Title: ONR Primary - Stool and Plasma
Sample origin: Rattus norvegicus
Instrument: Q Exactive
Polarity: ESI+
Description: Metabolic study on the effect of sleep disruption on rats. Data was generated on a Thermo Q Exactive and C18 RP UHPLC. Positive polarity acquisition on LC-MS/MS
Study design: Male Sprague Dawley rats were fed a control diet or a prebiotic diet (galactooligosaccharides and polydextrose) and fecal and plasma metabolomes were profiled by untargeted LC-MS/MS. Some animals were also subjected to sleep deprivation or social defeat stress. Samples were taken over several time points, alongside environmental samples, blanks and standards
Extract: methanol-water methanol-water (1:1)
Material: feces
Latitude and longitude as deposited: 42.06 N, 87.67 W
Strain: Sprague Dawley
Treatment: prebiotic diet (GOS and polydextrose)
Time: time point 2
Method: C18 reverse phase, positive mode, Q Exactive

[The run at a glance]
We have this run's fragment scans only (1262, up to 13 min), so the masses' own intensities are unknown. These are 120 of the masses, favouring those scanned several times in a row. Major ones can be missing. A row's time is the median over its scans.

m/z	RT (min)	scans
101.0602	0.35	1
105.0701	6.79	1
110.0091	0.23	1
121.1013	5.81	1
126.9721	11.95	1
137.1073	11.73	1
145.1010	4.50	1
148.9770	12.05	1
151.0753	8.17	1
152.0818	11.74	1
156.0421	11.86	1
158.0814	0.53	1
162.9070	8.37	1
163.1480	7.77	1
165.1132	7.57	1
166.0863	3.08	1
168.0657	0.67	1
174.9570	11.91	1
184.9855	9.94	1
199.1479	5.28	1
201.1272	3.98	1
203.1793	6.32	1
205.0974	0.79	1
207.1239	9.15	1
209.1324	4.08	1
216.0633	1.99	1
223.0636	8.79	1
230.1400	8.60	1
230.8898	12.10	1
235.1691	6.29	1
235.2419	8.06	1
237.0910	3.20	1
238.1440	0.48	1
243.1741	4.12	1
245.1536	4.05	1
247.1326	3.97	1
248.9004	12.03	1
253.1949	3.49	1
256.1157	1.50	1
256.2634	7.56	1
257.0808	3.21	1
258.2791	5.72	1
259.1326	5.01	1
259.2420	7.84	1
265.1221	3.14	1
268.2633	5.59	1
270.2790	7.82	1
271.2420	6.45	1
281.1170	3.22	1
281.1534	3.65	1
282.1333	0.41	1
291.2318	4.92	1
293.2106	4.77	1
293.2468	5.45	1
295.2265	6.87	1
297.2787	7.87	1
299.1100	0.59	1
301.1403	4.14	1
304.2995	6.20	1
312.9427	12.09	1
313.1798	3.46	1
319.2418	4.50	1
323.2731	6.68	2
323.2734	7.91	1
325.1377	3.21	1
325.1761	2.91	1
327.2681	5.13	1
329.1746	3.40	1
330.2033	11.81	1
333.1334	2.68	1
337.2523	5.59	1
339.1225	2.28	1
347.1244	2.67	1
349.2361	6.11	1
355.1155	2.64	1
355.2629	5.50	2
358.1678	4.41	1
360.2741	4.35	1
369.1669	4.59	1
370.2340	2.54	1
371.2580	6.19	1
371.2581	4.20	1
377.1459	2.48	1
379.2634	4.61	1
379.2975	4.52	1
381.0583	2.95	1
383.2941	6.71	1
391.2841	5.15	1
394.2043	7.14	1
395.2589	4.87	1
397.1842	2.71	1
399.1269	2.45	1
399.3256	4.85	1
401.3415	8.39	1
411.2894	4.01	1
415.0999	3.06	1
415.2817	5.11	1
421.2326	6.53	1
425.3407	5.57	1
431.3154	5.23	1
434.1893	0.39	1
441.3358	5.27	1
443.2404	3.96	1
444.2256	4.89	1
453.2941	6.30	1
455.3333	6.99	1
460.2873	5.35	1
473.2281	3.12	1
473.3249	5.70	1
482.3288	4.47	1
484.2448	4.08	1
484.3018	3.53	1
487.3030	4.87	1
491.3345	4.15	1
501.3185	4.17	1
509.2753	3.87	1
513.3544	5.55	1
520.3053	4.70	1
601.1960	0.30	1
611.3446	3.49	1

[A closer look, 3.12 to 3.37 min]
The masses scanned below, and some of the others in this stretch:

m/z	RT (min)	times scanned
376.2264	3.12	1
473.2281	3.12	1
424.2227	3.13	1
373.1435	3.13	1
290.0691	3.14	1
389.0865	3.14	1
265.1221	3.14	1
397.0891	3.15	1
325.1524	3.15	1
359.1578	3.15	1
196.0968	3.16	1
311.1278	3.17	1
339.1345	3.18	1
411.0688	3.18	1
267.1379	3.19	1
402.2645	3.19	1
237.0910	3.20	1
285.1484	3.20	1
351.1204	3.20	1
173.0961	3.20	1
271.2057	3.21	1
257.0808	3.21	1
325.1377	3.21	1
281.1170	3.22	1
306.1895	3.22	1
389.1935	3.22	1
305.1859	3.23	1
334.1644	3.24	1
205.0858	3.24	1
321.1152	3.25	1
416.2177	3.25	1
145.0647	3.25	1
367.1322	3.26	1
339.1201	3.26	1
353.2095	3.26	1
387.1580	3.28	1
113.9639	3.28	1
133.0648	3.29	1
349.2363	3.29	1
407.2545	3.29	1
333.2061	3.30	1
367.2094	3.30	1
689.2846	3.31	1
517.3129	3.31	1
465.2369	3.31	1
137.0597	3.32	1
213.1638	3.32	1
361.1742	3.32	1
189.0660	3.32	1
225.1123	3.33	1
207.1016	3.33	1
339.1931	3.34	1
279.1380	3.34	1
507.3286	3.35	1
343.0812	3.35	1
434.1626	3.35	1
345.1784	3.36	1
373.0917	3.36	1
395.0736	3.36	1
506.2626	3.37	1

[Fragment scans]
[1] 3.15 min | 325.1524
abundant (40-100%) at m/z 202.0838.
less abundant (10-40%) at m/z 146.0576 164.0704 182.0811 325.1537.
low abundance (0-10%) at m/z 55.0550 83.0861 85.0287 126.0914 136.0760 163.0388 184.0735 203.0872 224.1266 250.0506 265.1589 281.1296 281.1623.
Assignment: Best ion formula, uncertain: C17H22N2NaO3+.
Peak assignments: 325.1537: C17H22N2NaO3+ (precursor); 202.0838: C10H13NNaO2+; 182.0811: C9H12NO3+; 164.0704: C9H10NO2+; 146.0576: C7H9NNaO+; 126.0914: C7H12NO+

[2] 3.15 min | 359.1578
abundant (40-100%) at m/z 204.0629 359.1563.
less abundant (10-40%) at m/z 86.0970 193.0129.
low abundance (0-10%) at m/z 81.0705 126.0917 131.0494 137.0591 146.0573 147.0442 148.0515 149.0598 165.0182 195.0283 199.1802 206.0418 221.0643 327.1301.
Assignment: C17H24N2NaO5+; most likely C17H24N2O5 as [M+Na]+. No structure assigned. This scan alone may not settle the call.
Peak assignments: 359.1563: C17H24N2NaO5+ (precursor); 206.0418: C8H9NNaO4+; 204.0629: C9H11NNaO3+; 195.0283: C9H7O5+; 193.0129: C9H5O5+; 165.0182: C8H5O4+; 149.0598: C9H9O2+; 148.0515: C9H8O2+•; 147.0442: C9H7O2+; 146.0573: C7H9NNaO+; 137.0591: C8H9O2+; 131.0494: C9H7O+; 126.0917: C7H12NO+; 86.0970: C5H12N+; 81.0705: C6H9+

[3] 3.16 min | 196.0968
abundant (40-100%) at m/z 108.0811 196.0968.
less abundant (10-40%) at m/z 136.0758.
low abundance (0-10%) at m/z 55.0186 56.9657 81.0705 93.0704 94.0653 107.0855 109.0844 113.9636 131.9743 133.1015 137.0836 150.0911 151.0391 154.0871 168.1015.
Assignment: The ion is C10H14NO3+.
Peak assignments: 196.0968: C10H14NO3+ (precursor); 168.1015: C9H14NO2+; 150.0911: C9H12NO+; 136.0758: C8H10NO+; 108.0811: C7H10N+

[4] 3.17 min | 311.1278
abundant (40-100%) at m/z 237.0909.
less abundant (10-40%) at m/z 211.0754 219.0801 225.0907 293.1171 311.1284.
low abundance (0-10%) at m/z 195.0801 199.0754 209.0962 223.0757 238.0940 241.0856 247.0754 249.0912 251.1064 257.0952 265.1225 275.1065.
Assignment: The ion is C19H19O4+.
Peak assignments: 311.1284: C19H19O4+ (precursor); 293.1171: C19H17O3+; 275.1065: C19H15O2+; 265.1225: C18H17O2+; 251.1064: C17H15O2+; 249.0912: C17H13O2+; 247.0754: C17H11O2+; 241.0856: C15H13O3+; 237.0909: C16H13O2+; 225.0907: C15H13O2+; 219.0801: C16H11O+; 211.0754: C14H11O2+; 209.0962: C15H13O+; 199.0754: C13H11O2+

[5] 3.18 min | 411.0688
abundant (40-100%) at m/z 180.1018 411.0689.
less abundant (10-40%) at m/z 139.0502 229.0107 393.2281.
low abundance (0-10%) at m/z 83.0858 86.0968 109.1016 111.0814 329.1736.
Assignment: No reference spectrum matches. Formula candidates: C21H20BrN2O2+ 0.18. By mass alone: 139.0502 C6H7N2O2+, 109.1016 C8H13+, 86.0968 C5H12N+, 83.0858 C6H11+. Commonly read as 86.0968 (leucine or isoleucine immonium), though other structures fit.

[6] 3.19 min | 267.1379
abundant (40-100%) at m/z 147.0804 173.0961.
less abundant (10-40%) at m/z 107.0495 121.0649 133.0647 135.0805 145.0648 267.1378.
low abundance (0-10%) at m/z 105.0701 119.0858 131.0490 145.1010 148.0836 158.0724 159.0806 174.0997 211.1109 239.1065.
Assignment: The ion is C18H19O2+.
Peak assignments: 267.1378: C18H19O2+ (precursor); 239.1065: C16H15O2+; 173.0961: C12H13O+; 147.0804: C10H11O+; 145.1010: C11H13+; 145.0648: C10H9O+; 135.0805: C9H11O+; 133.0647: C9H9O+; 131.0490: C9H7O+; 121.0649: C8H9O+; 107.0495: C7H7O+; 105.0701: C8H9+

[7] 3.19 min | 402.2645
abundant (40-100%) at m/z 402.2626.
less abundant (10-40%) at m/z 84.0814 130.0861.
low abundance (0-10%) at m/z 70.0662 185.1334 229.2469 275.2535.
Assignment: Best ion formula, uncertain: C24H36NO4+. This scan alone may not settle the call.
Possible structures (probability): 14% Aspochalasin E, CC1=CC2C=C(C)C(C)C3C(CC(C)C)NC(=O)C23C(=O)CC(O)C(O)C(O)CC1 as [M+H-H2O]+; 9% Aspochalasin S, CC1=CC2C=C(C)C(C)C3C(CC(C)C)NC(=O)C23C(=O)CC(O)C(=O)CCC1 as [M+H]+; 5% Flavipesine A, C=C1CCC(O)C23CCC(O)(O2)C24C(=O)NC(CC(C)C)C2C(C)C(C)=CC4C13 as [M+H]+; 72% something else
Peak assignments: 402.2626: C24H36NO4+ (precursor); 185.1334: C14H17+; 130.0861: C6H12NO2+; 84.0814: C5H10N+; 70.0662: C4H8N+

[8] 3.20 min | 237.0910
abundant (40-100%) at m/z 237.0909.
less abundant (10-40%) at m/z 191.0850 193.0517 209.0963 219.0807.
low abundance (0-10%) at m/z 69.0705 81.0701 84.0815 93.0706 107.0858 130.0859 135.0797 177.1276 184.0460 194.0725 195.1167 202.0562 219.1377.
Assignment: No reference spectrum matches. No formula scored well. Losses from the precursor: H2O to 219.0807, CO to 209.0963, CH2O2 to 191.0850. By mass alone: 93.0706 C7H9+, 84.0815 C5H10N+, 81.0701 C6H9+, 69.0705 C5H9+. Commonly read as 84.0815 (lysine or pipecolate immonium), though other structures fit.

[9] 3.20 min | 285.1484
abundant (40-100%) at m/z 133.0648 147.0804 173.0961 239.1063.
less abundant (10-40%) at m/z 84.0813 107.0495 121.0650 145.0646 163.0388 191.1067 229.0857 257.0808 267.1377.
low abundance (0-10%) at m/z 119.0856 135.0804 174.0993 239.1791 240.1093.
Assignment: Level 4: C18H21O3+.
Peak assignments: 267.1377: C18H19O2+; 239.1063: C16H15O2+; 229.0857: C14H13O3+; 191.1067: C12H15O2+; 173.0961: C12H13O+; 163.0388: C9H7O3+; 147.0804: C10H11O+; 145.0646: C10H9O+; 135.0804: C9H11O+; 133.0648: C9H9O+; 121.0650: C8H9O+; 119.0856: C9H11+; 107.0495: C7H7O+

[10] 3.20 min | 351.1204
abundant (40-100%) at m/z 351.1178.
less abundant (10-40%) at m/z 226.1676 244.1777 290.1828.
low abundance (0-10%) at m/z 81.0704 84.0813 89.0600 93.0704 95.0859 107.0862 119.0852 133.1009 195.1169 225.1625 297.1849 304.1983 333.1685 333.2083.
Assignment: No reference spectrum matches. No formula scored well. By mass alone: 133.1009 C10H13+, 119.0852 C9H11+, 107.0862 C8H11+, 95.0859 C7H11+, 93.0704 C7H9+, 89.0600 C4H9O2+, 84.0813 C5H10N+, 81.0704 C6H9+. Commonly read as 89.0600 (polyethylene glycol unit), 84.0813 (lysine or pipecolate immonium), though other structures fit.

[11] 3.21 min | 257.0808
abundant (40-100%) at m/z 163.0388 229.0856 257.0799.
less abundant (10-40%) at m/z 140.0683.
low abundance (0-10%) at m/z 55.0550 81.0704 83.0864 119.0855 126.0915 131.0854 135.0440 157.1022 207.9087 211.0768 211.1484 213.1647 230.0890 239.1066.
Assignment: C15H13O4+; most likely C15H12O4 as [M+H]+. No structure assigned.
Peak assignments: 257.0799: C15H13O4+ (precursor); 229.0856: C14H13O3+; 163.0388: C9H7O3+; 135.0440: C8H7O2+

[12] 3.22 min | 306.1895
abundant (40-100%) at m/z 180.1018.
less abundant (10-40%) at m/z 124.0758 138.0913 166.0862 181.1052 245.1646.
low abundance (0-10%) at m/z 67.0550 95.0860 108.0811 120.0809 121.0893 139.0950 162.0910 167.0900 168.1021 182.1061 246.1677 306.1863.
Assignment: Best ion formula, uncertain: C17H25N2O3+. What was isolated is the M+1 isotope of that ion.

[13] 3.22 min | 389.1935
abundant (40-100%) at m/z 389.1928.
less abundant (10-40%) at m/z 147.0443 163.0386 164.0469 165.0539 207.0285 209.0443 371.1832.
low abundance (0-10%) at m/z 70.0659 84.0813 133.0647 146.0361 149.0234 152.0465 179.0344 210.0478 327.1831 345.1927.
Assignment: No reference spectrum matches. No formula scored well. Losses from the precursor: H2O to 371.1832. By mass alone: 84.0813 C5H10N+, 70.0659 C4H8N+.

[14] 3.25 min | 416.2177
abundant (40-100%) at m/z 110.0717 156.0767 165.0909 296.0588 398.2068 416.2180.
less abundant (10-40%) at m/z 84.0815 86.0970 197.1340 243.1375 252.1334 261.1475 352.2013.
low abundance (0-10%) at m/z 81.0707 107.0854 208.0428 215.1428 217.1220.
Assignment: C22H30N3O5+; most likely C22H29N3O5 as [M+H]+. No structure assigned. Likely class: Carboxylic acids and derivatives.
Possible structures for C22H29N3O5 [M+H]+ (probability): 21% Cc1c(C)c2c(c(C)c1O)CCC(C)(CCC(=O)NC(Cc1cnc[nH]1)C(=O)O)O2 (in silico); 79% something else
Peak assignments: 416.2180: C22H30N3O5+ (precursor); 398.2068: C22H28N3O4+; 352.2013: C21H26N3O2+; 261.1475: C14H19N3O2+•; 243.1375: C16H19O2+; 217.1220: C14H17O2+; 215.1428: C15H19O+; 165.0909: C10H13O2+; 156.0767: C6H10N3O2+; 110.0717: C5H8N3+; 107.0854: C8H11+; 86.0970: C5H12N+; 84.0815: C5H10N+; 81.0707: C6H9+

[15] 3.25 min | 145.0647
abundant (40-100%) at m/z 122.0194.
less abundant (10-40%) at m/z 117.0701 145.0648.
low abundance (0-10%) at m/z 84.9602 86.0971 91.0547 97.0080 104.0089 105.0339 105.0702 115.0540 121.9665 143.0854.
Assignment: The ion is C10H9O+. This scan alone may not settle the call. Much of the strong signal is not assigned to this ion.

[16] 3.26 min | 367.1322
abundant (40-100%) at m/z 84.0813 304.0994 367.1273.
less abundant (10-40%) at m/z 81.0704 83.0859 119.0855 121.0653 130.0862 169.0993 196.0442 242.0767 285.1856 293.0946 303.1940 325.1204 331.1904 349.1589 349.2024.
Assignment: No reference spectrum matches. No formula scored well. By mass alone: 130.0862 C6H12NO2+, 121.0653 C8H9O+, 119.0855 C9H11+, 84.0813 C5H10N+, 83.0859 C6H11+, 81.0704 C6H9+. Commonly read as 84.0813 (lysine or pipecolate immonium), though other structures fit.

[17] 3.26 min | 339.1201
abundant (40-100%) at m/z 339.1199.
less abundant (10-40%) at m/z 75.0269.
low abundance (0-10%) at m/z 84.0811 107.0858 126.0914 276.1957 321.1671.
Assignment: The ion is C18H20NaO5+. This ion alone may not settle the call.

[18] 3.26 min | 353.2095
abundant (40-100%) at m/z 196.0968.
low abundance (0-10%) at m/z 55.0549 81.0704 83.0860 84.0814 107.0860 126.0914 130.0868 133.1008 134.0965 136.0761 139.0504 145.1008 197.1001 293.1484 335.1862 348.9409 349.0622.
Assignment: Best ion formula, uncertain: C21H30NaO3+. This ion alone may not settle the call. Much of the strong signal is not assigned to this ion.

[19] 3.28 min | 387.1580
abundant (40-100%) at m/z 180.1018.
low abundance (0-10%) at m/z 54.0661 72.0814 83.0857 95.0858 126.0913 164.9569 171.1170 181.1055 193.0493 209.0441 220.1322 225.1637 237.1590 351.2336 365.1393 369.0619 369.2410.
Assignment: Best ion formula, uncertain: C17H27N2O6S+. This scan alone may not settle the call.
Possible structures for C17H26N2O6S [M+H]+ (probability): 17% Cc1ccc(S(=O)(=O)NCC2OC(CO)C(O)C2N2CCOCC2)cc1; 83% something else
Peak assignments: 193.0493: C10H9O4+; 180.1018: C10H14NO2+; 126.0913: C7H12NO+

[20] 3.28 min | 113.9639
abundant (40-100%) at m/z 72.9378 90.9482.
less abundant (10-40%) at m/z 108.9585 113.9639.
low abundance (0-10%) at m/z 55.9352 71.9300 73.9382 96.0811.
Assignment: Reads as iron adduct ion (FeC2H4NO+).

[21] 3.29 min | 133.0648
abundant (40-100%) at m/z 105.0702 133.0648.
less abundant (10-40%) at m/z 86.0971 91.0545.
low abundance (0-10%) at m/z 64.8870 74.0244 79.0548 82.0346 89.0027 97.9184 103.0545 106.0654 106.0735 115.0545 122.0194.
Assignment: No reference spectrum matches. No formula scored well. Losses from the precursor: CO to 105.0702, C2H2O to 91.0545. By mass alone: 105.0702 C8H9+, 91.0545 C7H7+, 86.0971 C5H12N+, 79.0548 C6H7+. Commonly read as 91.0545 (benzyl or tropylium), 86.0971 (leucine or isoleucine immonium), though other structures fit.

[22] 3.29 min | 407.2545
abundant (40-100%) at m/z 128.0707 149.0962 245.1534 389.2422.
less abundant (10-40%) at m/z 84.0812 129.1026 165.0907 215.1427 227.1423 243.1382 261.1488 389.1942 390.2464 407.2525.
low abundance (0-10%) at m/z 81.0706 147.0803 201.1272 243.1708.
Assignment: C22H35N2O5+; most likely C22H34N2O5 as [M+H]+. No structure assigned.
Possible structures for C22H34N2O5 [M+H]+ (probability): 8% Cc1c(C)c2c(c(C)c1O)CCC(C)(CCC(=O)NC(CCCCN)C(=O)O)O2 (in silico); 7% Cc1c(C)c2c(c(C)c1O)CCC(C)(CCC(=O)NCCCCC(N)C(=O)O)O2 (in silico); 85% something else
Peak assignments: 407.2525: C22H35N2O5+ (precursor); 261.1488: C16H21O3+; 245.1534: C16H21O2+; 243.1708: C12H23N2O3+; 243.1382: C16H19O2+; 215.1427: C15H19O+; 201.1272: C14H17O+; 165.0907: C10H13O2+; 149.0962: C10H13O+; 147.0803: C10H11O+; 129.1026: C6H13N2O+; 128.0707: C6H10NO2+; 84.0812: C5H10N+; 81.0706: C6H9+

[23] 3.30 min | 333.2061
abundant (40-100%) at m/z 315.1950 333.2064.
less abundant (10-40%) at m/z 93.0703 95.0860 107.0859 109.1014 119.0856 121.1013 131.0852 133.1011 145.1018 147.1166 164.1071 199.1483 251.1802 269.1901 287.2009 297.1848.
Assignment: C20H29O4+; most likely C20H28O4 as [M+H]+. No structure assigned.
Peak assignments: 333.2064: C20H29O4+ (precursor); 315.1950: C20H27O3+; 297.1848: C20H25O2+; 287.2009: C19H27O2+; 269.1901: C19H25O+; 251.1802: C19H23+; 199.1483: C15H19+; 147.1166: C11H15+; 145.1018: C11H13+; 133.1011: C10H13+; 131.0852: C10H11+; 121.1013: C9H13+; 119.0856: C9H11+; 109.1014: C8H13+; 107.0859: C8H11+; 95.0860: C7H11+; 93.0703: C7H9+

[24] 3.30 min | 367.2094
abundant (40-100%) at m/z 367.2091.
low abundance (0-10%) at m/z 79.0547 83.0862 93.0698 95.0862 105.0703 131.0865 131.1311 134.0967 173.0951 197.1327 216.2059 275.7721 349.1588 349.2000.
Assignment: Best ion formula, uncertain: C18H32NaO6+. This scan alone may not settle the call.
Possible structures for C18H32O6 [M+Na]+ (probability): 15% FA 18:2+4O, CCC(O)C1CC(O)C(C=CC(O)CCCCCCCC(=O)O)O1; 4% delta14-10-PhytoF, CCC(O)C=CC1OC(C(O)CCCCCCCC(=O)O)CC1O; 81% something else
Peak assignments: 367.2091: C18H32NaO6+ (precursor); 349.2000: C18H30NaO5+; 197.1327: C15H17+; 131.0865: C10H11+; 105.0703: C8H9+; 95.0862: C7H11+; 93.0698: C7H9+; 83.0862: C6H11+; 79.0547: C6H7+

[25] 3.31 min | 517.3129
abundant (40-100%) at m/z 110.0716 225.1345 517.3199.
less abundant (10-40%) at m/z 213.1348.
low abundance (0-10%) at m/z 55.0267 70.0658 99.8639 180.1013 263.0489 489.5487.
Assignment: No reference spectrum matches. No formula scored well. By mass alone: 110.0716 C5H8N3+, 70.0658 C4H8N+. Commonly read as 110.0716 (histidine immonium), though other structures fit.

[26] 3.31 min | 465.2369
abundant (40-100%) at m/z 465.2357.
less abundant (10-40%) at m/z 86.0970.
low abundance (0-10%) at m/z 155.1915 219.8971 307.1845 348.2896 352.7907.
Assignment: C25H34N2NaO5+; most likely C25H34N2O5 as [M+Na]+. No structure assigned. This ion alone may not settle the call.
Peak assignments: 465.2357: C25H34N2NaO5+ (precursor); 86.0970: C5H12N+

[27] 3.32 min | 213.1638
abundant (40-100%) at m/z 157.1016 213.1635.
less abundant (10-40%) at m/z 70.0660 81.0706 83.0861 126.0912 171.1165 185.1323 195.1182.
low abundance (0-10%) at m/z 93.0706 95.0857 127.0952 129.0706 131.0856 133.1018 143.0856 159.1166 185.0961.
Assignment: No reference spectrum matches. No formula scored well. Losses from the precursor: C2H4 to 185.1323, C3H6 to 171.1165, C4H8 to 157.1016. By mass alone: 171.1165 C13H15+, 159.1166 C12H15+, 157.1016 C12H13+, 143.0856 C11H11+, 133.1018 C10H13+, 131.0856 C10H11+, 129.0706 C10H9+, 95.0857 C7H11+, 93.0706 C7H9+, 83.0861 C6H11+, 81.0706 C6H9+.

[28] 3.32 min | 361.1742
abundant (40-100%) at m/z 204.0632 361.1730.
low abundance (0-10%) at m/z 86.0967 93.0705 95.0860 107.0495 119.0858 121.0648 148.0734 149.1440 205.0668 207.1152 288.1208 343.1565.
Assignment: Best ion formula, uncertain: C17H26N2NaO5+. This scan alone may not settle the call.
Peak assignments: 361.1730: C17H26N2NaO5+ (precursor); 288.1208: C14H19NNaO4+; 204.0632: C9H11NNaO3+; 148.0734: C7H11NNaO+; 121.0648: C8H9O+

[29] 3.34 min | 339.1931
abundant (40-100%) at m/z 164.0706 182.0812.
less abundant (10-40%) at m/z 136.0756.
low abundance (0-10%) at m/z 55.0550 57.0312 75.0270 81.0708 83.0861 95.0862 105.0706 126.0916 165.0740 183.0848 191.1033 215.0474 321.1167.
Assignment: The ion is C20H28NaO3+. This ion alone may not settle the call. Much of the strong signal is not assigned to this ion.

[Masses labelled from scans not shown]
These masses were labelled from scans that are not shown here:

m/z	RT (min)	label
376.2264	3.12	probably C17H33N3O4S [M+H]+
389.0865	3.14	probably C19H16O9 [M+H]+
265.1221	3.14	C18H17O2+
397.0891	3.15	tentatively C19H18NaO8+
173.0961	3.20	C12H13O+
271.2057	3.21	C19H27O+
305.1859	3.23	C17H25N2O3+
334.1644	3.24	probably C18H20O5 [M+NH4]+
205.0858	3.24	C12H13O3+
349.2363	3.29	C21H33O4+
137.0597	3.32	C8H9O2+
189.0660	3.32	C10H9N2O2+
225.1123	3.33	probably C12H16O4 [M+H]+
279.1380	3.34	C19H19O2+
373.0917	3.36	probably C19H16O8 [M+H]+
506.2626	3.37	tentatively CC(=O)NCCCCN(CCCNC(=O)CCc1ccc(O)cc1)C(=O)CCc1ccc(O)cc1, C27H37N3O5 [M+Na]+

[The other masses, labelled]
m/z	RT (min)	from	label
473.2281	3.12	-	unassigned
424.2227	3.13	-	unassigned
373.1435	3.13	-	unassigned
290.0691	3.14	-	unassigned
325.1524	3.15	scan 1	tentatively C17H22N2NaO3+
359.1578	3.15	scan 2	probably C17H24N2O5 [M+Na]+
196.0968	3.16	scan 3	C10H14NO3+
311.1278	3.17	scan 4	C19H19O4+
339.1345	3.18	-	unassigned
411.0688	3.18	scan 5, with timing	probably [M+Na]+ of the molecule that gives 389.0865 (C19H16O9)
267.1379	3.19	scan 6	C18H19O2+
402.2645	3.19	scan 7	tentatively C24H36NO4+
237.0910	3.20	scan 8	unassigned
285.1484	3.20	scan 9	C18H21O3+
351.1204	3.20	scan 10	unassigned
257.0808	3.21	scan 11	probably C15H12O4 [M+H]+
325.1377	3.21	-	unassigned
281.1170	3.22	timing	probably [M+H-2H2O]+ of the molecule that gives 334.1644 (C18H20O5)
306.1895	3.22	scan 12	perhaps an isotope peak of C17H25N2O3+
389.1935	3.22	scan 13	unassigned
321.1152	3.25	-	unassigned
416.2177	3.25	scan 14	probably C22H29N3O5 [M+H]+
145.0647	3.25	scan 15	probably C10H9O+ (the spectrum may be mixed)
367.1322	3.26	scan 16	unassigned
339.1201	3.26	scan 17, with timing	probably [M+Na]+ of the molecule that gives 334.1644 (C18H20O5)
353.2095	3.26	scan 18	tentatively C21H30NaO3+ (the spectrum may be mixed)
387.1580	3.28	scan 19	tentatively C17H27N2O6S+
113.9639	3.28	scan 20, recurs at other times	probably an iron adduct ion (perhaps background, or a peak's tail)
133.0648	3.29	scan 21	unassigned
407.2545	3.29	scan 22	probably C22H34N2O5 [M+H]+
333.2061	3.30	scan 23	probably C20H28O4 [M+H]+
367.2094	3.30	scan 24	tentatively C18H32NaO6+
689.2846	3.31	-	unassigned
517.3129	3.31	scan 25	unassigned
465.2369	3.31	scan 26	probably C25H34N2O5 [M+Na]+
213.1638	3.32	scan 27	unassigned
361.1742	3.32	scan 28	tentatively C17H26N2NaO5+
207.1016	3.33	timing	probably [M+H-H2O]+ of the molecule that gives 225.1123 (C12H16O4)
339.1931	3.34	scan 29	probably C20H28NaO3+ (the spectrum may be mixed)
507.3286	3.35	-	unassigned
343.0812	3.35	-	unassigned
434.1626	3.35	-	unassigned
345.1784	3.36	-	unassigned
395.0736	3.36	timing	probably [M+Na]+ of the molecule that gives 373.0917 (C19H16O8)

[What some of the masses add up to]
- At 3.14 min, 2 masses probably come from one molecule, C19H16O9: 389.0865 [M+H]+ and 411.0688 [M+Na]+.
- At 3.24 min, 3 masses probably come from one molecule, C18H20O5: 334.1644 [M+NH4]+, 339.1201 [M+Na]+ and 281.1170 [M+H-2H2O]+.
- At 3.33 min, 2 masses probably come from one molecule, C12H16O4: 225.1123 [M+H]+ and 207.1016 [M+H-H2O]+.
- At 3.36 min, 2 masses probably come from one molecule, C19H16O8: 373.0917 [M+H]+ and 395.0736 [M+Na]+.